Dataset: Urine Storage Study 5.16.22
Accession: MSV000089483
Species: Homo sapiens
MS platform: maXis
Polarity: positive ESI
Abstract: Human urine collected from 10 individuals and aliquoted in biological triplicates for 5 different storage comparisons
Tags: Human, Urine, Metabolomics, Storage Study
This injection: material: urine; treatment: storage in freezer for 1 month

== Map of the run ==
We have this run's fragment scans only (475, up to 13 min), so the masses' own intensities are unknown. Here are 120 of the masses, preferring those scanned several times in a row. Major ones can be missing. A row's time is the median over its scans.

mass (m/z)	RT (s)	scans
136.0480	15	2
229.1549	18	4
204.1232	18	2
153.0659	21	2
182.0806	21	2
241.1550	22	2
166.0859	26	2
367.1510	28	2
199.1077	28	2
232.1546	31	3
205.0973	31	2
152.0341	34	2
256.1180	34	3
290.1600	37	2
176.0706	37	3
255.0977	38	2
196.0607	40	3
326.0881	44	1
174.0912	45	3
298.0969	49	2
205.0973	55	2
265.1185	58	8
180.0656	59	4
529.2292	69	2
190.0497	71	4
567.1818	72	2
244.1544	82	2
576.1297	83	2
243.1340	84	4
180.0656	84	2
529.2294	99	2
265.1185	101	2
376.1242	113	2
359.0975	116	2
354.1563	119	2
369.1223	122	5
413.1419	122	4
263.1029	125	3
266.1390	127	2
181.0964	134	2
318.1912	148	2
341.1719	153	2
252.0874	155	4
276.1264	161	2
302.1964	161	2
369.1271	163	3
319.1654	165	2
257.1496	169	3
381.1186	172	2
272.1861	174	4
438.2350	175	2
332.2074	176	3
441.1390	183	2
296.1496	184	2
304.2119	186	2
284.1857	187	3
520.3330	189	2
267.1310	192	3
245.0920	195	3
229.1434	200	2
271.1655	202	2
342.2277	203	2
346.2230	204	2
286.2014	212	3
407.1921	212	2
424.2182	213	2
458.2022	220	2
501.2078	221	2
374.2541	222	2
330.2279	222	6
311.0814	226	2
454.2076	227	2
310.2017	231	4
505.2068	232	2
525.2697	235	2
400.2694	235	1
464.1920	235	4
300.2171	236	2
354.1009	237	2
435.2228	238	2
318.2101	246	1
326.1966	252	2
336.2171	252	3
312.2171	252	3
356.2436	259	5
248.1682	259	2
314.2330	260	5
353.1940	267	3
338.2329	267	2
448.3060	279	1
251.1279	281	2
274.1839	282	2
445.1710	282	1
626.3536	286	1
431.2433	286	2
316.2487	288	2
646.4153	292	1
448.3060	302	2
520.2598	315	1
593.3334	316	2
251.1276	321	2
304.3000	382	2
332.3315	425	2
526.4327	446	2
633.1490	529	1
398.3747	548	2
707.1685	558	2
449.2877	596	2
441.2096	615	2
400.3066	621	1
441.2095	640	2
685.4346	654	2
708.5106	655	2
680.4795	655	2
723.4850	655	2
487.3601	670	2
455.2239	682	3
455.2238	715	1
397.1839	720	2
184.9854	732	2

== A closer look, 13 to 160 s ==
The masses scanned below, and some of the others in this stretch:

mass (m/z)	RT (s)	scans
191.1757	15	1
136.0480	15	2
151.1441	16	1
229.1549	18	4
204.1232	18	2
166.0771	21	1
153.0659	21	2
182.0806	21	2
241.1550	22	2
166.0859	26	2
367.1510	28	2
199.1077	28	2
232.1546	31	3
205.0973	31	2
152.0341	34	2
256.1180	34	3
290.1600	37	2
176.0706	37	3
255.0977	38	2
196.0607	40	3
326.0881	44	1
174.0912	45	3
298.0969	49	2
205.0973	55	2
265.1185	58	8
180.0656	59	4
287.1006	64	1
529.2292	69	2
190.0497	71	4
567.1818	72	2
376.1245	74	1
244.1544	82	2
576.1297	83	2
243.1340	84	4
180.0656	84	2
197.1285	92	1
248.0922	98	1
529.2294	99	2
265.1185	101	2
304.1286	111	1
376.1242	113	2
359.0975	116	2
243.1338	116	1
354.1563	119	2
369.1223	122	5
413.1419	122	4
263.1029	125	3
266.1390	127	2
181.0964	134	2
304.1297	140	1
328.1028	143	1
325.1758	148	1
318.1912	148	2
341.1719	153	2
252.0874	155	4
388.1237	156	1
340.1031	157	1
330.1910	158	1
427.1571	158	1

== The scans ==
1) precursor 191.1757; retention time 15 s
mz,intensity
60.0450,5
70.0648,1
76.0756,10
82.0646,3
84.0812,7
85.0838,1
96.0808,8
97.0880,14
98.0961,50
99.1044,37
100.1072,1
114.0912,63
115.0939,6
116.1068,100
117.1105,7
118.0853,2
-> Tentative composition C9H23N2O2+. This ion alone may not settle the call.

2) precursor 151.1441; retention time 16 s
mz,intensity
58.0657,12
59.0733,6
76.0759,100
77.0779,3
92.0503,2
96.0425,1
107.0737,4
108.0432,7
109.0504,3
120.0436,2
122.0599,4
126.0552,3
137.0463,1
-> Tentative composition C6H19N2O2+. The call may need more than this one scan.

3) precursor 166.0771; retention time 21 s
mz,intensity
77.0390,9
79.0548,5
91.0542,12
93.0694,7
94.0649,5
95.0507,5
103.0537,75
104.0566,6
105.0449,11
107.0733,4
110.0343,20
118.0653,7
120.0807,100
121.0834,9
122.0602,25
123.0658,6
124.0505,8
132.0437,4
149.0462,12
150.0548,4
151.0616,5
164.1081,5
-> Reads as siloxane background ion. A better scan would help confirm this.

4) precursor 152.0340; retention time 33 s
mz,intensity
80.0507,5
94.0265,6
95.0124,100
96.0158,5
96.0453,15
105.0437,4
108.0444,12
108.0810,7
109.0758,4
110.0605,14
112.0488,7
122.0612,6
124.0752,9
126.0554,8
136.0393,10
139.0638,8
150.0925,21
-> Mass differences fit CO2 to 108.0444. Tentative composition C7H6NO3+. The call may need more than this one scan.
Candidates, with the chance of each: N-(2-furoyl)glycine, O=C(O)CNC(=O)c1ccco1 as [M+H-H2O]+ (13%) | cyanomethyl furan-3-carboxylate, N#CCOC(=O)c1ccoc1 as [M+H]+ (3%) | something else (84%)

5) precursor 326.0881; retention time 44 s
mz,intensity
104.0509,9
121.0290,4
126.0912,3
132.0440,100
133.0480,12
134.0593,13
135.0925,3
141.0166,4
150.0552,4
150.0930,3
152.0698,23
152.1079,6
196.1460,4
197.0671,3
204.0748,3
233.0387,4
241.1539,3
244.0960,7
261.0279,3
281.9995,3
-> Assigned ions: 152.0698 C8H10NO2+, 150.0552 C8H8NO2+, 134.0593 C8H8NO+, 132.0440 C8H6NO+. Likely formula C14H15NO8 ([M+H]+, ion C14H16NO8+).
Candidates for C14H15NO8 [M+H]+, with the chance of each: O=C1Nc2ccccc2C1OC1OC(C(=O)O)C(O)C(O)C1O (in silico) (20%) | Dihyroxy-1H-indole glucuronide I, O=C(O)C1OC(Oc2cc3[nH]ccc3cc2O)C(O)C(O)C1O (4%) | something else (76%)

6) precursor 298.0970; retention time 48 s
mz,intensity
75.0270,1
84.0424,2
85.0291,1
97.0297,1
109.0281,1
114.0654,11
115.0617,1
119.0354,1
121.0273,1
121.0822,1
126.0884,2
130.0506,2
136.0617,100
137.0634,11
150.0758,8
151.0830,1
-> Fragments: 136.0617 C5H6N5+, 114.0654 C4H8N3O+. Likely 5'-methylthioadenosine, CSCC1OC(n2cnc3c(N)ncnc32)C(O)C1O or a close isomer (C11H15N5O3S, [M+H]+).
Candidates for C11H15N5O3S [M+H]+, with the chance of each: 5'-methylthioadenosine, CSCC1OC(n2cnc3c(N)ncnc32)C(O)C1O (38%) | something else (62%)

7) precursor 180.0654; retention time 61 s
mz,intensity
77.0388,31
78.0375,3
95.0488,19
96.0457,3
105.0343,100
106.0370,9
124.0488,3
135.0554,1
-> Mass differences fit C2H5NO2 to 105.0343. Tentative composition C9H10NO3+. This ion alone may not settle the call.

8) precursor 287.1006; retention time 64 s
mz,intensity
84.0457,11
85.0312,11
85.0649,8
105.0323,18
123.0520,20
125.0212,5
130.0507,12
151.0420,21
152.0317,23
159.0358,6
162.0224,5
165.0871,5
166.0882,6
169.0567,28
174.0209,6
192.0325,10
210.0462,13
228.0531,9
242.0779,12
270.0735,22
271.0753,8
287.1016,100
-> Mass differences fit NH3 to 270.0735, CH3NO to 242.0779. Fragment formulas: 270.0735 C13H13NNaO4+, 152.0317 C5H7NNaO3+. The ion is C13H16N2NaO4+. Likely class: Carboxylic acids and derivatives.

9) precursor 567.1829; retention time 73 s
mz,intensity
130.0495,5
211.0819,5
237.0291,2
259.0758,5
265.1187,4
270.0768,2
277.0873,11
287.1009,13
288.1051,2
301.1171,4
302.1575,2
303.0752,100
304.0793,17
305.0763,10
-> Ranked ion formulas (unconfirmed): C25H31N2O13+ 0.78. If C25H31N2O13+: fragment formulas: 303.0752 C18H11N2O3+, 277.0873 C6H17N2O10+.

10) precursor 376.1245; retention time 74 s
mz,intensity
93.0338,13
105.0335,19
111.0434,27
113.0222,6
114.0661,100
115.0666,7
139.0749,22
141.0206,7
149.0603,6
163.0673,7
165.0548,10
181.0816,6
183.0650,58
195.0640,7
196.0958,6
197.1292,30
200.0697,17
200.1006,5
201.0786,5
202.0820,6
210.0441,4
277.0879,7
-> Fragments: 183.0650 C9H11O4+, 139.0749 C8H11O2+, 111.0434 C6H7O2+. Likely formula C15H18O10 ([M+NH4]+, ion C15H22NO10+).

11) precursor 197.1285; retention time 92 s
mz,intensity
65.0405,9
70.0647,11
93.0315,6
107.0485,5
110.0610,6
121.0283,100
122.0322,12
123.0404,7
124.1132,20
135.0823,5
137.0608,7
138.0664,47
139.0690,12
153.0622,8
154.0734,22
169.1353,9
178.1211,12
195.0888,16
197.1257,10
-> The ion is C10H17N2O2+. A better scan would help confirm this. Much of the strong signal is not assigned to this ion.

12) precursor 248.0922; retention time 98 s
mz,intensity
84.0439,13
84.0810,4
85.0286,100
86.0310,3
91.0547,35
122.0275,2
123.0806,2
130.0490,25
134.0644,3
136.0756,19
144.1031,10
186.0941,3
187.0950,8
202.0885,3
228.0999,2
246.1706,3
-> Assigned product ions: 130.0490 C5H8NO3+, 91.0547 C7H7+, 85.0286 C4H5O2+. Likely formula C13H13NO4 ([M+H]+, ion C13H14NO4+).

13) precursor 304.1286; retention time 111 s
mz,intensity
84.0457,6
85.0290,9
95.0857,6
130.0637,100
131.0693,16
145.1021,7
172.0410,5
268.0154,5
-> Tentative composition C15H18N3O4+. A better scan would help confirm this.

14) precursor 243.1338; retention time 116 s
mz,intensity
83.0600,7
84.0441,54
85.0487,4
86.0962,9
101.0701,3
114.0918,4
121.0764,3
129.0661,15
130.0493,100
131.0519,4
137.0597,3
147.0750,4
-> Fragment formulas: 130.0493 C5H8NO3+, 129.0661 C5H9N2O2+, 84.0441 C4H6NO+. Likely formula C11H18N2O4 ([M+H]+, ion C11H19N2O4+). Likely class: Carboxylic acids and derivatives.

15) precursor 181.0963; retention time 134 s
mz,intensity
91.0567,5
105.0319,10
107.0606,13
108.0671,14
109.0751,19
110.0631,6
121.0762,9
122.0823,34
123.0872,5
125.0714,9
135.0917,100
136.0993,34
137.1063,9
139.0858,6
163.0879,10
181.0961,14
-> Mass differences fit CH2O2 to 135.0917. Low-mass fragments fit 135.0917 C8H11N2+, 125.0714 C6H9N2O+, 121.0762 C7H9N2+, 107.0606 C6H7N2+.

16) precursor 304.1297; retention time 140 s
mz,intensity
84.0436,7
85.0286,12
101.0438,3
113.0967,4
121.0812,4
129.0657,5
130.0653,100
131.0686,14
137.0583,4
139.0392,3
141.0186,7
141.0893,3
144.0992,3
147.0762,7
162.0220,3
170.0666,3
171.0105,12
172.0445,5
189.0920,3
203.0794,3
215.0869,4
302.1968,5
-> Fragment formulas: 130.0653 C9H8N+, 85.0286 C4H5O2+. [M+H]+ of C15H17N3O4; best candidate, uncertain: indol-3-ylacetylglutamine, NC(=O)CCC(NC(=O)Cc1c[nH]c2ccccc12)C(=O)O. Likely class: Carboxylic acids and derivatives.
Candidates for C15H17N3O4 [M+H]+, with the chance of each: indol-3-ylacetylglutamine, NC(=O)CCC(NC(=O)Cc1c[nH]c2ccccc12)C(=O)O (50%) | something else (50%)

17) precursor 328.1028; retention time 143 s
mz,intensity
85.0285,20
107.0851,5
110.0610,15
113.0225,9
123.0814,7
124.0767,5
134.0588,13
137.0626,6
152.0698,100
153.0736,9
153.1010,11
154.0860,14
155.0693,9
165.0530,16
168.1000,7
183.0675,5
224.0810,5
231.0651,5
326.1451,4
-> Mass differences fit C6H8O6 to 152.0698. Tentatively CC(=O)Nc1ccccc1OC1OC(C(=O)O)C(O)C(O)C1O or a related isomer (C14H17NO8, [M+H]+). Likely class: Organooxygen compounds. A better scan would help confirm this.

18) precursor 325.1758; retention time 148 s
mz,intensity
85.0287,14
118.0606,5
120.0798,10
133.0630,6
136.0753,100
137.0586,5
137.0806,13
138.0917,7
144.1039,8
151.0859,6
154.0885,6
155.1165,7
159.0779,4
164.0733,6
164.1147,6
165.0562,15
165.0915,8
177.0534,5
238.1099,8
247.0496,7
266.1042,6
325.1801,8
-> Tentative composition C16H25N2O5+. This ion alone may not settle the call.

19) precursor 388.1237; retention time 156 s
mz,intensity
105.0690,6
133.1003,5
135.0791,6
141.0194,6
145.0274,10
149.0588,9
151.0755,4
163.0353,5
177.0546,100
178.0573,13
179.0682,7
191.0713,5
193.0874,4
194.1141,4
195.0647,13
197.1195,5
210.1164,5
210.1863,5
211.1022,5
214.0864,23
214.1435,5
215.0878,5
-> Peaks explained: 214.0864 C13H12NO2+, 195.0647 C10H11O4+, 177.0546 C10H9O3+. Tentative composition C16H22NO10+.

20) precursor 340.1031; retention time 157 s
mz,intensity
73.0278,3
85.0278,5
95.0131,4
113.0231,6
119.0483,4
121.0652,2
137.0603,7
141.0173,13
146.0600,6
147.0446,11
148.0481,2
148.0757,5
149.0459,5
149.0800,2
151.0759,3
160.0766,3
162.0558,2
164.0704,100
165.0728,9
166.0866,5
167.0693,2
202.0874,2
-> Fragments: 164.0704 C9H10NO2+, 147.0446 C9H7O2+, 146.0600 C9H8NO+, 141.0173 C6H5O4+, 137.0603 C8H9O2+, 113.0231 C5H5O3+. Likely formula C15H17NO8 ([M+H]+, ion C15H18NO8+). Likely class: Organooxygen compounds.
Candidates for C15H17NO8 [M+H]+, with the chance of each: O=C1CCc2cc(OC3OC(C(=O)O)C(O)C(O)C3O)ccc2N1 (28%) | C=CC(=O)Nc1ccc(OC2OC(C(=O)O)C(O)C(O)C2O)cc1 (4%) | 5-Hydroxy-6-methoxyindole glucuronide, COc1cc2[nH]ccc2cc1OC1OC(C(=O)O)C(O)C(O)C1O (4%) | something else (64%)

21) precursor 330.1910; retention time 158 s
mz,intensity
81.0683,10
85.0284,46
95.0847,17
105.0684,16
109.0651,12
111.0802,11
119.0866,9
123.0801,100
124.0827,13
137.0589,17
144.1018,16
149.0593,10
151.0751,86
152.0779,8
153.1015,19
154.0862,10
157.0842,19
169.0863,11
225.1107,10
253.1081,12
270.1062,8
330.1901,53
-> [M+H]+ of CAR 9:2;O2, C16H27NO6 (rule-based lipid annotation).

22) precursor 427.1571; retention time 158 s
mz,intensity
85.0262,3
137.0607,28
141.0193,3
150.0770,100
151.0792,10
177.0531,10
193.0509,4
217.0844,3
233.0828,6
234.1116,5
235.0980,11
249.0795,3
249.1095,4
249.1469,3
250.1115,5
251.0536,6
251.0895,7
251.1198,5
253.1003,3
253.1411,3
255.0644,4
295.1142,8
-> Likely formula C16H22N6O8 ([M+H]+, ion C16H23N6O8+). A better scan would help confirm this.
Candidates for C16H22N6O8 [M+H]+, with the chance of each: CC(O)C(NC(=O)N(C)c1ncnc2c1ncn2C1OC(CO)C(O)C1O)C(=O)O (39%) | something else (61%)

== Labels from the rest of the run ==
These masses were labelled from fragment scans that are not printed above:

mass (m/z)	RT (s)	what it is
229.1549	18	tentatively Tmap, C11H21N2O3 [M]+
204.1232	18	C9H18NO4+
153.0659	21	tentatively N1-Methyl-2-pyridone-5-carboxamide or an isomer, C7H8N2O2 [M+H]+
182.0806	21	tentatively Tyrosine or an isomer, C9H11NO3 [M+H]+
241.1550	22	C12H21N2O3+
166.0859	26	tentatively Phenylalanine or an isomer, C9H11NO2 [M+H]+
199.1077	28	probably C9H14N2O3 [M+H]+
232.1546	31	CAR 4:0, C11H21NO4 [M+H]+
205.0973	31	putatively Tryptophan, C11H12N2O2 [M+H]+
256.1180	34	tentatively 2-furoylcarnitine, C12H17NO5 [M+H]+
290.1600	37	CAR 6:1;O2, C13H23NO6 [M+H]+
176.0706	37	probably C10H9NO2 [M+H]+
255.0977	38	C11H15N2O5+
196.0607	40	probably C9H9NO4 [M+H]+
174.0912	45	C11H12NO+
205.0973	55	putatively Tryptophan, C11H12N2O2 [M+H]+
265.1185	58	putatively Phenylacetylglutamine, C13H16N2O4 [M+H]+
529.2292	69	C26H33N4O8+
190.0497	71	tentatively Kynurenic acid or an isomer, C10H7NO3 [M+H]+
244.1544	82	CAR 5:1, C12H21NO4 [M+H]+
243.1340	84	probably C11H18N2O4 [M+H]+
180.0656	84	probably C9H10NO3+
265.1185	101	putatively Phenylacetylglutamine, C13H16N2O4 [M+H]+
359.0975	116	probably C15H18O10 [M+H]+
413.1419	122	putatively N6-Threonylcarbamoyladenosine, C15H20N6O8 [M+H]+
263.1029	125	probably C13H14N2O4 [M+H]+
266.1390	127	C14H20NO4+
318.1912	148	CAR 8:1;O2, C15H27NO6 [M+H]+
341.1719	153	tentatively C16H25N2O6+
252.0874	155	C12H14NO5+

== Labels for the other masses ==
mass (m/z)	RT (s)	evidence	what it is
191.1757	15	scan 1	tentatively C9H23N2O2+
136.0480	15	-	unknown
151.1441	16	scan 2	tentatively C6H19N2O2+
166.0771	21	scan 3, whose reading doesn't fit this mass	unknown
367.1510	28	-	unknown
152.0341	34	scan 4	tentatively C7H6NO3+
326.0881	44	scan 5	probably C14H15NO8 [M+H]+
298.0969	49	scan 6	likely 5'-methylthioadenosine or an isomer, C11H15N5O3S [M+H]+
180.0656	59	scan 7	tentatively C9H10NO3+
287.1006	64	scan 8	C13H16N2NaO4+
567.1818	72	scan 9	unknown
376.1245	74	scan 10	probably C15H18O10 [M+NH4]+
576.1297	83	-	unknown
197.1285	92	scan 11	probably C10H17N2O2+ (the spectrum may be mixed)
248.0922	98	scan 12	probably C13H13NO4 [M+H]+
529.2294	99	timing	probably [2M+H]+ of the molecule that gives 265.1185 (putatively Phenylacetylglutamine)
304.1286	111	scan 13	tentatively C15H18N3O4+
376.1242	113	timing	probably [M+NH4]+ of the molecule that gives 359.0975 (C15H18O10)
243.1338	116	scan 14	probably C11H18N2O4 [M+H]+
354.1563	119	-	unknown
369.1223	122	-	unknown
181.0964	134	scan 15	unknown
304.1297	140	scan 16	tentatively indol-3-ylacetylglutamine, C15H17N3O4 [M+H]+
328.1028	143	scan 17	tentatively CC(=O)Nc1ccccc1OC1OC(C(=O)O)C(O)C(O)C1O or an isomer, C14H17NO8 [M+H]+
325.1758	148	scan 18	tentatively C16H25N2O5+
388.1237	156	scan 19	tentatively C16H22NO10+
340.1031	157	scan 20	probably C15H17NO8 [M+H]+
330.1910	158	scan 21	CAR 9:2;O2, C16H27NO6 [M+H]+
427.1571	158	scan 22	probably C16H22N6O8 [M+H]+

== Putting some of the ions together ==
- At 101 s, 2 masses probably come from one molecule, putatively Phenylacetylglutamine (C13H16N2O4): 265.1185 [M+H]+ and 529.2294 [2M+H]+.
- At 116 s, 2 masses probably come from one molecule, C15H18O10: 359.0975 [M+H]+ and 376.1242 [M+NH4]+.